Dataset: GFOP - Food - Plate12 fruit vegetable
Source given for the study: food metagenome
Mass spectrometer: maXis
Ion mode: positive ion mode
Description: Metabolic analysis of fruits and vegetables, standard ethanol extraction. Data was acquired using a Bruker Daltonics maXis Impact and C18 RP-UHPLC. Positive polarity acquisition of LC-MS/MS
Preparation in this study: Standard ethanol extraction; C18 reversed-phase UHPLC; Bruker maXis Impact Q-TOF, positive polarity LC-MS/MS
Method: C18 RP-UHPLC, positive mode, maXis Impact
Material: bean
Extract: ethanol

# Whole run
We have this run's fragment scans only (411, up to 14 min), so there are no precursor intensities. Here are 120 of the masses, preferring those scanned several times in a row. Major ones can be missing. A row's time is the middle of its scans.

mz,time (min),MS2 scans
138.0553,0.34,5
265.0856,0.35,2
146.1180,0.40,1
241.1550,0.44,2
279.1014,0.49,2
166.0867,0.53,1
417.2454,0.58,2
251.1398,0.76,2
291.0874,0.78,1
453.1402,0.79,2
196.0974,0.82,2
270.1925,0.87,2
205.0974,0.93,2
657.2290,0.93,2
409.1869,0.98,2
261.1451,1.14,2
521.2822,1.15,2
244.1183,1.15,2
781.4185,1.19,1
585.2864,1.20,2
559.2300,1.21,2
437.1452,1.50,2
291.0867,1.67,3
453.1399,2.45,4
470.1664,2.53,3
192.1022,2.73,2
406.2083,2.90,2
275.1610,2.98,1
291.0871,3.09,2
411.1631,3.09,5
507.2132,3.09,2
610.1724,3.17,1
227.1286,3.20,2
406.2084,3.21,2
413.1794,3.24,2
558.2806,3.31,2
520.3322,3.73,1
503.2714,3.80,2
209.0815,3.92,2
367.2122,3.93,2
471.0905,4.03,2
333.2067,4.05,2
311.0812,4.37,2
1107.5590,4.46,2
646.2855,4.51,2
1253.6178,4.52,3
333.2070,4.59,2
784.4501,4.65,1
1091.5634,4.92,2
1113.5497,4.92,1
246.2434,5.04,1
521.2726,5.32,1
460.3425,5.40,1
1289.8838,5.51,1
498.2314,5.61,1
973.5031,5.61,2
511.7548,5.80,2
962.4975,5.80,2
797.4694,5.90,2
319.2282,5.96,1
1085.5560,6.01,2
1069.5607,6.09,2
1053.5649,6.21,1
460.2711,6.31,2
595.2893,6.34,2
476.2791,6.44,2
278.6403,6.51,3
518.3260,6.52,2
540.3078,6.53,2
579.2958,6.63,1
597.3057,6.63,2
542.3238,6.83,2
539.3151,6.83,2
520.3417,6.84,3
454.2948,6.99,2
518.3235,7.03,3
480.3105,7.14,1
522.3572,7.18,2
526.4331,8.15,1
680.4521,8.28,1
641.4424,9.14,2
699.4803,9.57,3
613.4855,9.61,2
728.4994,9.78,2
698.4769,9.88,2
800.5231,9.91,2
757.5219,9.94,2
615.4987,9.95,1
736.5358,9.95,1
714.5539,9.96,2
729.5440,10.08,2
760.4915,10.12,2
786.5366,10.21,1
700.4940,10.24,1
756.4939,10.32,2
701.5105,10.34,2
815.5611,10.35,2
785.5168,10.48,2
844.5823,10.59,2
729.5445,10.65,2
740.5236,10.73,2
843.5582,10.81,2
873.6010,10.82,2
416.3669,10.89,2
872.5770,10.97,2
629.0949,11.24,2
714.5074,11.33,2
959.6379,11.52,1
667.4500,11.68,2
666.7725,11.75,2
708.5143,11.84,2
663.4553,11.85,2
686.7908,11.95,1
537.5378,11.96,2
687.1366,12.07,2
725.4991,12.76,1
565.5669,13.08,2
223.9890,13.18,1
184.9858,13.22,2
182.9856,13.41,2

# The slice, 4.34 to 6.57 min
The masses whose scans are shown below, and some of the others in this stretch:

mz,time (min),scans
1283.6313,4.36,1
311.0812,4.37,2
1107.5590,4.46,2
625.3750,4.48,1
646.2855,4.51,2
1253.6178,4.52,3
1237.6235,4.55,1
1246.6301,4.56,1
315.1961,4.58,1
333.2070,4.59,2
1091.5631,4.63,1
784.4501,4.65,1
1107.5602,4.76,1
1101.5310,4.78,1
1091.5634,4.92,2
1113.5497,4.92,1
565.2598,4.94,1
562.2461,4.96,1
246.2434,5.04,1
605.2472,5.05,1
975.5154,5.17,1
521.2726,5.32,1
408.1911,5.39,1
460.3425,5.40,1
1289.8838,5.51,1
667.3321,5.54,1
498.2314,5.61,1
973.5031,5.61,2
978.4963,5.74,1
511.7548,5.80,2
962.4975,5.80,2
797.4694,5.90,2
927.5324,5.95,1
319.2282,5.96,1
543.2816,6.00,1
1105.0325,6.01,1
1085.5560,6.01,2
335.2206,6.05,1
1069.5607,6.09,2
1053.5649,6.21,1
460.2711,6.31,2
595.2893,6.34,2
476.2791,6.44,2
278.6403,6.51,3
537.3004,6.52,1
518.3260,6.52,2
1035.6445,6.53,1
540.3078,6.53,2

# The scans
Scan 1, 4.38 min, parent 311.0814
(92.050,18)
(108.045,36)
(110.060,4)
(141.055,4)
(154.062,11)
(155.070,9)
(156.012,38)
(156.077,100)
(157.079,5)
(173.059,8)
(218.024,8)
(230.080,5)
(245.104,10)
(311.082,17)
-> Likely Sulfadimethoxine, COc1cc(NS(=O)(=O)c2ccc(N)cc2)nc(OC)n1 (C12H14N4O4S, [M+H]+). (p = 0.79). Class: Benzene and substituted derivatives.
Possible structures for C12H14N4O4S [M+H]+ (probability):
Sulfadimethoxine, COc1cc(NS(=O)(=O)c2ccc(N)cc2)nc(OC)n1 (0.79)
sulphamoprine, COc1cc(OC)nc(NS(=O)(=O)c2ccc(N)cc2)n1 (0.09)
Sulfadoxine, COc1ncnc(NS(=O)(=O)c2ccc(N)cc2)c1OC (0.05)
none of these (0.07)
Assigned peaks:
m/z 92.050 C6H6N+ (piece *c1ccc(N)cc1)
m/z 108.045 C6H6NO+
m/z 141.055 C7H9O3+
m/z 154.062 C6H8N3O2+ (piece *Nc1cc(OC)nc(OC)n1)
m/z 155.070 C8H11O3+
m/z 156.012 C6H6NO2S+ (piece *S(=O)(=O)c1ccc(N)cc1)
m/z 156.077 C6H10N3O2+ (piece *Nc1cc(OC)nc(OC)n1)
m/z 218.024 C6H8N3O4S+ (piece *S(=O)(=O)Nc1cc(OC)nc(OC)n1)
m/z 245.104 C12H13N4O2+
m/z 311.082 C12H15N4O4S+ precursor

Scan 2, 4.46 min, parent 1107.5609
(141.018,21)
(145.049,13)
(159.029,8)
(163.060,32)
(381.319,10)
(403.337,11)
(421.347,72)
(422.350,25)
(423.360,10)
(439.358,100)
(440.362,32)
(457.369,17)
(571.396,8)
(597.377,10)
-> C53H86O24, [M+H]+: CC1(C)CC2C3=CCC4C5(C)CCC(OC6OC(C(=O)O)C(O)C(O)C6OC6OC(CO)C(O)C(O)C6O)C(C)(CO)C5CCC4(C)C3(C)CCC2(C)C(OC2OCC(O)C(OC3OC(CO)C(O)C(O)C3O)C2O)C1O or an isomer (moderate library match). Class: Prenol lipids.
Assigned peaks:
m/z 141.018 C6H5O4+
m/z 145.049 C6H9O4+
m/z 159.029 C6H7O5+
m/z 163.060 C6H11O5+
m/z 403.337 C30H43+
m/z 421.347 C30H45O+
m/z 439.358 C30H47O2+
m/z 457.369 C30H49O3+

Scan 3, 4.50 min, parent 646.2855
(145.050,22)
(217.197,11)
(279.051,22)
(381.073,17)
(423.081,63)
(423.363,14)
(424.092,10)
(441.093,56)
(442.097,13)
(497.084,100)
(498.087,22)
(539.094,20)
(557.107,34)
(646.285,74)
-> Formula: undetermined. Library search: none.

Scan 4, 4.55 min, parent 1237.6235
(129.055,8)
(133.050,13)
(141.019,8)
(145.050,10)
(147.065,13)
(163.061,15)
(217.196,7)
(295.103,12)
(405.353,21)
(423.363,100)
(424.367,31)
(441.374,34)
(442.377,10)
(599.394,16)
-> C59H97O27+; most likely C59H96O27 as [M+H]+. No structure assigned. (p = 0.96).
Possible structures for C59H96O27 [M+H]+ (probability):
CC1OC(OC2C(OC3C(C(=O)O)OC(OC4CCC5(C)C(CCC6(C)C5CCC57OCC8(CCC(C)(C)CC85)C(O)CC67C)C4(C)C)C(OC4OC(CO)C(OC5OC(CO)C(O)C5O)C(O)C4O)C3O)OC(CO)C(O)C2O)C(O)C(O)C1O (0.07)
CC1OC(OC2C(OC3C(O)C(C(=O)O)OC(OC4CCC5(C)C(CCC6(C)C5CCC57OCC8(CCC(C)(C)CC85)C(O)CC67C)C4(C)C)C3OC3OC(CO)C(OC4OCC(O)C(O)C4O)C(O)C3O)OC(CO)C(O)C2O)C(O)C(O)C1O (0.06)
CC1OC(OC2C(OC3C(OC4CCC5(C)C(CCC6(C)C5CC=C5C7CC(C)(C)CC(OC8OCC(O)C(O)C8OC8OC(CO)C(O)C(O)C8O)C7(C)CCC56C)C4(C)CO)OC(C(=O)O)C(O)C3O)OC(CO)C(O)C2O)C(O)C(O)C1O (0.04)
none of these (0.83)
Assigned peaks:
m/z 129.055 C6H9O3+
m/z 133.050 C5H9O4+
m/z 141.019 C6H5O4+
m/z 145.050 C6H9O4+
m/z 147.065 C6H11O4+
m/z 163.061 C6H11O5+
m/z 217.196 C16H25+
m/z 295.103 C11H19O9+
m/z 405.353 C30H45+
m/z 423.363 C30H47O+
m/z 441.374 C30H49O2+

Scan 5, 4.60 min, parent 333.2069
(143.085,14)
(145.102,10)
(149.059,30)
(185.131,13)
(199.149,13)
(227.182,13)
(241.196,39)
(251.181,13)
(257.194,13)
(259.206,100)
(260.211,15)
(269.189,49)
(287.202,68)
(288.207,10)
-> C20H29O4+; most likely C20H28O4 as [M+H]+. No structure assigned. (p = 0.89). Class: Prenol lipids.
Assigned peaks:
m/z 143.085 C11H11+
m/z 145.102 C11H13+
m/z 149.059 C9H9O2+
m/z 199.149 C15H19+
m/z 241.196 C18H25+
m/z 251.181 C19H23+
m/z 259.206 C18H27O+
m/z 269.189 C19H25O+
m/z 287.202 C19H27O2+

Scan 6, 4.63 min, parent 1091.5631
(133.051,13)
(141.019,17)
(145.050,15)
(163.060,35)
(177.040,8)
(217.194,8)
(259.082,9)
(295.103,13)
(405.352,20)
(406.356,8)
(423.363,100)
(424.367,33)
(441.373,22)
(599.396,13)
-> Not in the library, but it fragments like a known compound (CC1(C)CCC2(COC3OC(CO)C(O)C(O)C3O)C(O)CC3(C)C(=CCC4C5(C)CCC(OC6OC(COC7OC(COC8OCC(O)C(O)C8O)C(O)C(O)C7O)C(O)C(O)C6O)C(C)(C)C5CCC43C)C2C1) offset by +13.9793 = +O -H2. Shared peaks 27, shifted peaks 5. That gives C53H86O23 ([M+H]+). Reads as CH2 oxidized to a carbonyl. The formula is firmer than the structure.
Assigned peaks:
m/z 133.051 C5H9O4+
m/z 141.019 C6H5O4+
m/z 145.050 C6H9O4+
m/z 163.060 C6H11O5+
m/z 177.040 C6H9O6+
m/z 259.082 C11H15O7+
m/z 295.103 C11H19O9+
m/z 405.352 C30H45+
m/z 423.363 C30H47O+
m/z 441.373 C30H49O2+

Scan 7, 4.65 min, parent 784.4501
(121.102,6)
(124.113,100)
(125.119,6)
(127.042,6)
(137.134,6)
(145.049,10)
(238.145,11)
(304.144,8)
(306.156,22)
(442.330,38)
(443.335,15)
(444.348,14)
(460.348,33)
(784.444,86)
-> Fragments with one fitting formula: 124.113 C8H14N+, 121.102 C9H13+. Formula: undetermined. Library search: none.

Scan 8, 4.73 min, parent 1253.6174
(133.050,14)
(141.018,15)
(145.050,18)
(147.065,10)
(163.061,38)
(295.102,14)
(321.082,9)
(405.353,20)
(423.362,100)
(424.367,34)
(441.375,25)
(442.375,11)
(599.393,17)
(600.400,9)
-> Tentatively CC1(C)CC(OC2OCC(O)C(O)C2OC2OC(CO)C(O)C(O)C2O)C2(C)CCC3(C)C(=CCC4C5(C)CCC(OC6OC(C(=O)O)C(O)C(O)C6OC6OC(CO)C(O)C(O)C6OC6OC(CO)C(O)C(O)C6O)C(C)(CO)C5CCC43C)C2C1 or a related isomer (C59H96O28, [M+H]+). (p = 0.51).
Assigned peaks:
m/z 133.050 C5H9O4+
m/z 141.018 C6H5O4+
m/z 145.050 C6H9O4+
m/z 147.065 C6H11O4+
m/z 163.061 C6H11O5+
m/z 295.102 C11H19O9+
m/z 321.082 C12H17O10+
m/z 405.353 C30H45+
m/z 423.362 C30H47O+
m/z 441.375 C30H49O2+

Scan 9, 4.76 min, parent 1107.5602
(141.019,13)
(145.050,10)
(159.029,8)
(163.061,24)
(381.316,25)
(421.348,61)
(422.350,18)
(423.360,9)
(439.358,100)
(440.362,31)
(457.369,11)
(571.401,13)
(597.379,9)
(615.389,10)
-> Level 3: C53H86O24 | [M+H]+ | CC1(C)CC2C3=CCC4C5(C)CCC(OC6OC(C(=O)O)C(O)C(O)C6OC6OC(CO)C(O)C(O)C6O)C(C)(CO)C5CCC4(C)C3(C)CCC2(C)C(OC2OCC(O)C(OC3OC(CO)C(O)C(O)C3O)C2O)C1O or isomer. Compound class: Lipids and lipid-like molecules > Prenol lipids.
Assigned peaks:
m/z 141.019 C6H5O4+
m/z 145.050 C6H9O4+
m/z 159.029 C6H7O5+
m/z 163.061 C6H11O5+
m/z 381.316 C27H41O+
m/z 421.348 C30H45O+
m/z 439.358 C30H47O2+
m/z 457.369 C30H49O3+
m/z 615.389 C36H55O8+

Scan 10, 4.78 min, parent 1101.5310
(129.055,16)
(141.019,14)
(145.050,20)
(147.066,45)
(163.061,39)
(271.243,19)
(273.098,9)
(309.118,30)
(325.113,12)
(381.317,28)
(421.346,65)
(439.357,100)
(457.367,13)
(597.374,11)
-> C50H85O26+; most likely C50H84O26 as [M+H]+. No structure assigned. (p = 0.82).
Possible structures for C50H84O26 [M+H]+ (probability):
Capsianoside III, C=CC(C)(CCC=C(C)CCC=C(C)CCC=C(C)COC1OC(CO)C(O)C(O)C1OC1OC(COC2OC(C)C(O)C(O)C2O)C(O)C(O)C1O)OC1OC(CO)C(O)C(O)C1OC1OC(CO)C(O)C(O)C1O (0.26)
C=CC(C)(CCC=C(C)CCC=C(C)CCC=C(C)COC1OC(COC2OC(C)C(O)C(O)C2O)C(O)C(O)C1OC1OC(CO)C(O)C(O)C1O)OC1OC(CO)C(O)C(O)C1OC1OC(CO)C(O)C(O)C1O (0.08)
none of these (0.66)
Assigned peaks:
m/z 129.055 C6H9O3+
m/z 141.019 C6H5O4+
m/z 145.050 C6H9O4+
m/z 147.066 C6H11O4+
m/z 163.061 C6H11O5+
m/z 271.243 C20H31+
m/z 273.098 C12H17O7+
m/z 309.118 C12H21O9+
m/z 325.113 C12H21O10+
m/z 381.317 C27H41O+
m/z 421.346 C30H45O+
m/z 439.357 C30H47O2+
m/z 457.367 C30H49O3+

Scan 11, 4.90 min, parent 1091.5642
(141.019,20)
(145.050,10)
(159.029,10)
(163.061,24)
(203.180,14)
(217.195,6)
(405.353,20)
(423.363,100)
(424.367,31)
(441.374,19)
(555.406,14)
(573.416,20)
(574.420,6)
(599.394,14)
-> C53H87O23+; most likely C53H86O23 as [M+H]+. No structure assigned. (p = 0.98).
Possible structures for C53H86O23 [M+H]+ (probability):
CC1(C)CC(OC2OCC(O)C(O)C2O)C2(C)CCC3(C)C(=CCC4C5(C)CCC(OC6OC(C(=O)O)C(O)C(O)C6OC6OC(CO)C(O)C(O)C6OC6OC(CO)C(O)C(O)C6O)C(C)(CO)C5CCC43C)C2C1 (in silico) (0.09)
CC1(C)CC2C3=CCC4C5(C)CCC(OC6OC(C(=O)O)C(O)C(O)C6OC6OC(CO)C(O)C(O)C6OC6OC(CO)C(O)C(O)C6O)C(C)(CO)C5CCC4(C)C3(C)CCC2(C)CC1OC1OCC(O)C(O)C1O (0.08)
none of these (0.83)
Assigned peaks:
m/z 141.019 C6H5O4+
m/z 145.050 C6H9O4+
m/z 159.029 C6H7O5+
m/z 163.061 C6H11O5+
m/z 203.180 C15H23+
m/z 217.195 C16H25+
m/z 405.353 C30H45+
m/z 423.363 C30H47O+
m/z 441.374 C30H49O2+

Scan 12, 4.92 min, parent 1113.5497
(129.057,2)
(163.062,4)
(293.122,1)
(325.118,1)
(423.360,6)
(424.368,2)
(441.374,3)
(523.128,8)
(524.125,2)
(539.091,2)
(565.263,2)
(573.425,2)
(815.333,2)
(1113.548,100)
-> Elutes with scan 11, and the two masses fit one molecule, C53H86O23, as [M+H]+ there and [M+Na]+ here. That would make the ion C53H86NaO23+.

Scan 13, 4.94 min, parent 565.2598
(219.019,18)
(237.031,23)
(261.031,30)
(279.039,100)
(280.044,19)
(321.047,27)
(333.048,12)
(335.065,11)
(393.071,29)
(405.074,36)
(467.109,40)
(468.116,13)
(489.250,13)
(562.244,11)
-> Formula: undetermined. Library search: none.

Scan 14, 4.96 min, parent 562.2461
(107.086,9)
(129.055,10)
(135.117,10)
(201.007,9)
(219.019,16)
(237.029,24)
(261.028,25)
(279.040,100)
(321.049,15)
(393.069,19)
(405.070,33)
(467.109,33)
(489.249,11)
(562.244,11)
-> Fragments with one fitting formula: 135.117 C10H15+, 107.086 C8H11+. Formula: undetermined. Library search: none.

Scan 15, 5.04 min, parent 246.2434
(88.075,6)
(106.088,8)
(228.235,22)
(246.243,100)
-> The ion is C14H32NO2+.

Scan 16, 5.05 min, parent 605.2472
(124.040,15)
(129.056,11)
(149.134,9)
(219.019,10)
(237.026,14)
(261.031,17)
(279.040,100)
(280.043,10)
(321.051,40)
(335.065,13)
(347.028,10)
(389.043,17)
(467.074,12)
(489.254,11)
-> Fragments with one fitting formula: 129.056 C6H9O3+, 124.040 C6H6NO2+. Formula: undetermined. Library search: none.

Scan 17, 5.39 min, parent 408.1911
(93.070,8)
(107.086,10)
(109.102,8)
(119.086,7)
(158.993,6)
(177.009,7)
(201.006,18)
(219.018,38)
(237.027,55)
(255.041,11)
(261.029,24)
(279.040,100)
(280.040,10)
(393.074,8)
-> Fragments with one fitting formula: 119.086 C9H11+, 109.102 C8H13+, 107.086 C8H11+, 93.070 C7H9+. Formula: undetermined. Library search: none.

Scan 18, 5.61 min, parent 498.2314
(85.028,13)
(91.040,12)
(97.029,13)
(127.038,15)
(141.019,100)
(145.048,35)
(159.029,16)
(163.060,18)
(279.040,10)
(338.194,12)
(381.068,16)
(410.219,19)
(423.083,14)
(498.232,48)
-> Fragments with one fitting formula: 91.040 C3H7O3+, 85.028 C4H5O2+. Formula: undetermined. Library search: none.

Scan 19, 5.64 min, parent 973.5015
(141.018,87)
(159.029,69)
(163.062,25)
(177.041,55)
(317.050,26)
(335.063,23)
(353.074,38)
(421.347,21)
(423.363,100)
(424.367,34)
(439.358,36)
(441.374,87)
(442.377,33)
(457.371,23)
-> C48H77O20+; most likely C48H76O20 as [M+H]+. No structure assigned. (p = 0.98).
Assigned peaks:
m/z 141.018 C6H5O4+
m/z 159.029 C6H7O5+
m/z 177.041 C6H9O6+
m/z 317.050 C12H13O10+
m/z 335.063 C12H15O11+
m/z 353.074 C12H17O12+
m/z 421.347 C30H45O+
m/z 423.363 C30H47O+
m/z 439.358 C30H47O2+
m/z 441.374 C30H49O2+
m/z 457.371 C30H49O3+

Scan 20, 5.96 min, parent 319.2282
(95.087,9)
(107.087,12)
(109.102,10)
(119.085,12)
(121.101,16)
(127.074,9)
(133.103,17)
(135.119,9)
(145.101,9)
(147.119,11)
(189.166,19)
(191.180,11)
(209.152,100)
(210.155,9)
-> The ion is C20H31O3+. This scan alone may not settle the call.

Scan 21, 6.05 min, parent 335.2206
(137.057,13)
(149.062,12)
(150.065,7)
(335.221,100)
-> The ion is C18H32NaO4+. (p = 0.91).
Assigned peaks:
m/z 137.057 C6H10NaO2+
m/z 335.221 C18H32NaO4+ precursor

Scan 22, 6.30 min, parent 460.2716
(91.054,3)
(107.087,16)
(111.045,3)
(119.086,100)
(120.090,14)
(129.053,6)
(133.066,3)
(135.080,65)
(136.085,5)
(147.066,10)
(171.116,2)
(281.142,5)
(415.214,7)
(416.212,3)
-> Fragments with one fitting formula: 119.086 C9H11+, 107.087 C8H11+. Formula: undetermined. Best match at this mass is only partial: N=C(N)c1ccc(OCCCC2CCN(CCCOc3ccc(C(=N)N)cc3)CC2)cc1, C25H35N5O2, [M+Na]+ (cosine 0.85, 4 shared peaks).

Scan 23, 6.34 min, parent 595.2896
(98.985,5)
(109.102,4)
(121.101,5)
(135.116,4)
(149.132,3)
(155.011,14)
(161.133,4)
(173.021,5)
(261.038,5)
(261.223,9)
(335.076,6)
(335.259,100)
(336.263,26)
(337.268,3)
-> Probably LPI 18:3, C27H47O12P, as [M+H]+. (p = 0.78).
Assigned peaks:
m/z 98.985 H4O4P+
m/z 109.102 C8H13+
m/z 121.101 C9H13+
m/z 155.011 C3H8O5P+
m/z 173.021 C3H10O6P+
m/z 261.038 C6H14O9P+
m/z 261.223 C18H29O+
m/z 335.076 C9H20O11P+
m/z 335.259 C21H35O3+

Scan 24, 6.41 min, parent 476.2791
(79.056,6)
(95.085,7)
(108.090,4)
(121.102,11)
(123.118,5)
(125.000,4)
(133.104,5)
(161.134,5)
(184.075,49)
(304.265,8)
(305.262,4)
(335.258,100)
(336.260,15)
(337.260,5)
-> The ion is C23H43NO7P+. (p = 1.00). Class: Glycerophospholipids.
Assigned peaks:
m/z 95.085 C7H11+
m/z 121.102 C9H13+
m/z 123.118 C9H15+
m/z 125.000 C2H6O4P+
m/z 184.075 C12H10NO+
m/z 304.265 C20H34NO+
m/z 335.258 C21H35O3+

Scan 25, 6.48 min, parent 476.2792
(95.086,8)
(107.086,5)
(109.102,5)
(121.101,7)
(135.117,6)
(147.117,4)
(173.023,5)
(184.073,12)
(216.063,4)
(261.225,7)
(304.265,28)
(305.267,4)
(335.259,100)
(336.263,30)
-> The ion is C23H43NO7P+. (p = 1.00). Class: Glycerophospholipids.
Assigned peaks:
m/z 95.086 C7H11+
m/z 107.086 C8H11+
m/z 109.102 C8H13+
m/z 121.101 C9H13+
m/z 135.117 C10H15+
m/z 184.073 C5H15NO4P+
m/z 304.265 C20H34NO+
m/z 335.259 C21H35O3+

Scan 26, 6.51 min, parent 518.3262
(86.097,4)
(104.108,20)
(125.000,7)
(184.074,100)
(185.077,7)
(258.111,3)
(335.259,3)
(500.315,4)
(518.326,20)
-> Lipid: LPC 18:3 (C26H48NO7P, [M+H]+).
Assigned peaks:
m/z 104.108 C5H14NO+
m/z 125.000 C2H6O4P+
m/z 184.074 C5H15NO4P+
m/z 500.315 C26H47NO6P+
m/z 518.326 C26H49NO7P+ precursor

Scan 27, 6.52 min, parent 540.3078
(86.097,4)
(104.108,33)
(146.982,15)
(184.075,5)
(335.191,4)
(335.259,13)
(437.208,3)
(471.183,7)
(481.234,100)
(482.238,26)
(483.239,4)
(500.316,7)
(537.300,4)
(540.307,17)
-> Elutes with scan 26, and the two masses fit one molecule, C26H48NO7P, as [M+H]+ there and [M+Na]+ here. That would make the ion C26H48NNaO7P+.
Assigned peaks:
m/z 104.108 C5H14NO+
m/z 146.982 C2H5NaO4P+
m/z 184.075 C12H10NO+
m/z 335.259 C21H35O3+
m/z 481.234 C23H39NaO7P+
m/z 500.316 C26H47NO6P+

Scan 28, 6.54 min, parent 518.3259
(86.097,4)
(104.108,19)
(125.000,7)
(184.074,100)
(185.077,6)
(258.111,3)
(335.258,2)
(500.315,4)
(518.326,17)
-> Level 3: LPC 18:3 | C26H48NO7P | [M+H]+.
Assigned peaks:
m/z 86.097 C5H12N+
m/z 104.108 C5H14NO+
m/z 125.000 C2H6O4P+
m/z 184.074 C5H15NO4P+
m/z 518.326 C26H49NO7P+ precursor

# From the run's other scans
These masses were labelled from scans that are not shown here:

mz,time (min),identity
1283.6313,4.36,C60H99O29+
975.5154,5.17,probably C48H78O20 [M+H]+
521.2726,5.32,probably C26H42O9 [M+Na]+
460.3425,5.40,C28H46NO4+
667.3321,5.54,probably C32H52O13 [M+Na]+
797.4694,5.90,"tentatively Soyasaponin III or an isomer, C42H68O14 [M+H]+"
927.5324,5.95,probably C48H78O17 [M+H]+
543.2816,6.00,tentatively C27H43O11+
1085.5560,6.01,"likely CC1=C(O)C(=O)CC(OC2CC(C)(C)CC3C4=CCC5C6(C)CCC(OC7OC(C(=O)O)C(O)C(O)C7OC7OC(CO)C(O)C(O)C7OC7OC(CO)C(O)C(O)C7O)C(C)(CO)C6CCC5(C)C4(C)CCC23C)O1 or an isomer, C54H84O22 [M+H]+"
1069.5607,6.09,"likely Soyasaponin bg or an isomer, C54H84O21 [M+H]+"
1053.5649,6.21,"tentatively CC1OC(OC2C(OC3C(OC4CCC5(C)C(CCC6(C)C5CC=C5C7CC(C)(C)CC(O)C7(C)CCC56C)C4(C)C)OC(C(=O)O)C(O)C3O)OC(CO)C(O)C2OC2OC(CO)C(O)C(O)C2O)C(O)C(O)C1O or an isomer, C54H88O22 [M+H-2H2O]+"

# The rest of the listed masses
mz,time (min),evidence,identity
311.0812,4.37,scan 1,"likely Sulfadimethoxine, C12H14N4O4S [M+H]+, often an added standard"
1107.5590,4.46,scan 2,"tentatively CC1(C)CC2C3=CCC4C5(C)CCC(OC6OC(C(=O)O)C(O)C(O)C6OC6OC(CO)C(O)C(O)C6O)C(C)(CO)C5CCC4(C)C3(C)CCC2(C)C(OC2OCC(O)C(OC3OC(CO)C(O)C(O)C3O)C2O)C1O or an isomer, C53H86O24 [M+H]+"
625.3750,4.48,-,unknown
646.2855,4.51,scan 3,unknown
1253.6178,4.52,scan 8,"tentatively CC1(C)CC(OC2OCC(O)C(O)C2OC2OC(CO)C(O)C(O)C2O)C2(C)CCC3(C)C(=CCC4C5(C)CCC(OC6OC(C(=O)O)C(O)C(O)C6OC6OC(CO)C(O)C(O)C6OC6OC(CO)C(O)C(O)C6O)C(C)(CO)C5CCC43C)C2C1 or an isomer, C59H96O28 [M+H]+"
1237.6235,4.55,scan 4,probably C59H96O27 [M+H]+
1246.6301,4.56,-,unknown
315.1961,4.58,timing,probably [M+H-H2O]+ of the molecule that gives 333.2070 (C20H28O4)
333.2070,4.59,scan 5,probably C20H28O4 [M+H]+
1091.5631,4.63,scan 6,probably C53H86O23 [M+H]+
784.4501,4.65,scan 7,unknown
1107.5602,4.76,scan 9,"tentatively CC1(C)CC2C3=CCC4C5(C)CCC(OC6OC(C(=O)O)C(O)C(O)C6OC6OC(CO)C(O)C(O)C6O)C(C)(CO)C5CCC4(C)C3(C)CCC2(C)C(OC2OCC(O)C(OC3OC(CO)C(O)C(O)C3O)C2O)C1O or an isomer, C53H86O24 [M+H]+"
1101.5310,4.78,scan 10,probably C50H84O26 [M+H]+
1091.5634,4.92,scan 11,probably C53H86O23 [M+H]+
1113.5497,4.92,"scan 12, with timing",probably [M+Na]+ of the molecule that gives 1091.5634 (C53H86O23)
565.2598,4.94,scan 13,unknown
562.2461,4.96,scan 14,unknown
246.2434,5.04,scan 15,probably C14H32NO2+
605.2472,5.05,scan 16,unknown
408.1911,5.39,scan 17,unknown
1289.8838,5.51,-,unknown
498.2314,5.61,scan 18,unknown
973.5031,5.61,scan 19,probably C48H76O20 [M+H]+
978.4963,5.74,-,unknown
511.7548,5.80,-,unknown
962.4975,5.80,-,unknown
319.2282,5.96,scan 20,probably C20H31O3+
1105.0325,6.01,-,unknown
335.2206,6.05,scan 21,C18H32NaO4+
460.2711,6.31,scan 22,unknown
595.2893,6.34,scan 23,"likely LPI 18:3, C27H47O12P [M+H]+"
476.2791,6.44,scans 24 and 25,C23H43NO7P+
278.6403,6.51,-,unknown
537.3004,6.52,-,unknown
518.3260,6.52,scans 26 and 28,"LPC 18:3, C26H48NO7P [M+H]+"
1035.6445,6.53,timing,probably [2M+H]+ of the molecule that gives 518.3260 (LPC 18:3)
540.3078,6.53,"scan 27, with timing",probably [M+Na]+ of the molecule that gives 518.3260 (LPC 18:3)

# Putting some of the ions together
- At 4.59 min, 2 masses probably come from one molecule, C20H28O4: 333.2070 [M+H]+ and 315.1961 [M+H-H2O]+.
- At 4.92 min, 2 masses probably come from one molecule, C53H86O23: 1091.5634 [M+H]+ and 1113.5497 [M+Na]+.
- At 6.52 min, 3 masses probably come from one molecule, LPC 18:3 (C26H48NO7P): 518.3260 [M+H]+, 540.3078 [M+Na]+ and 1035.6445 [2M+H]+.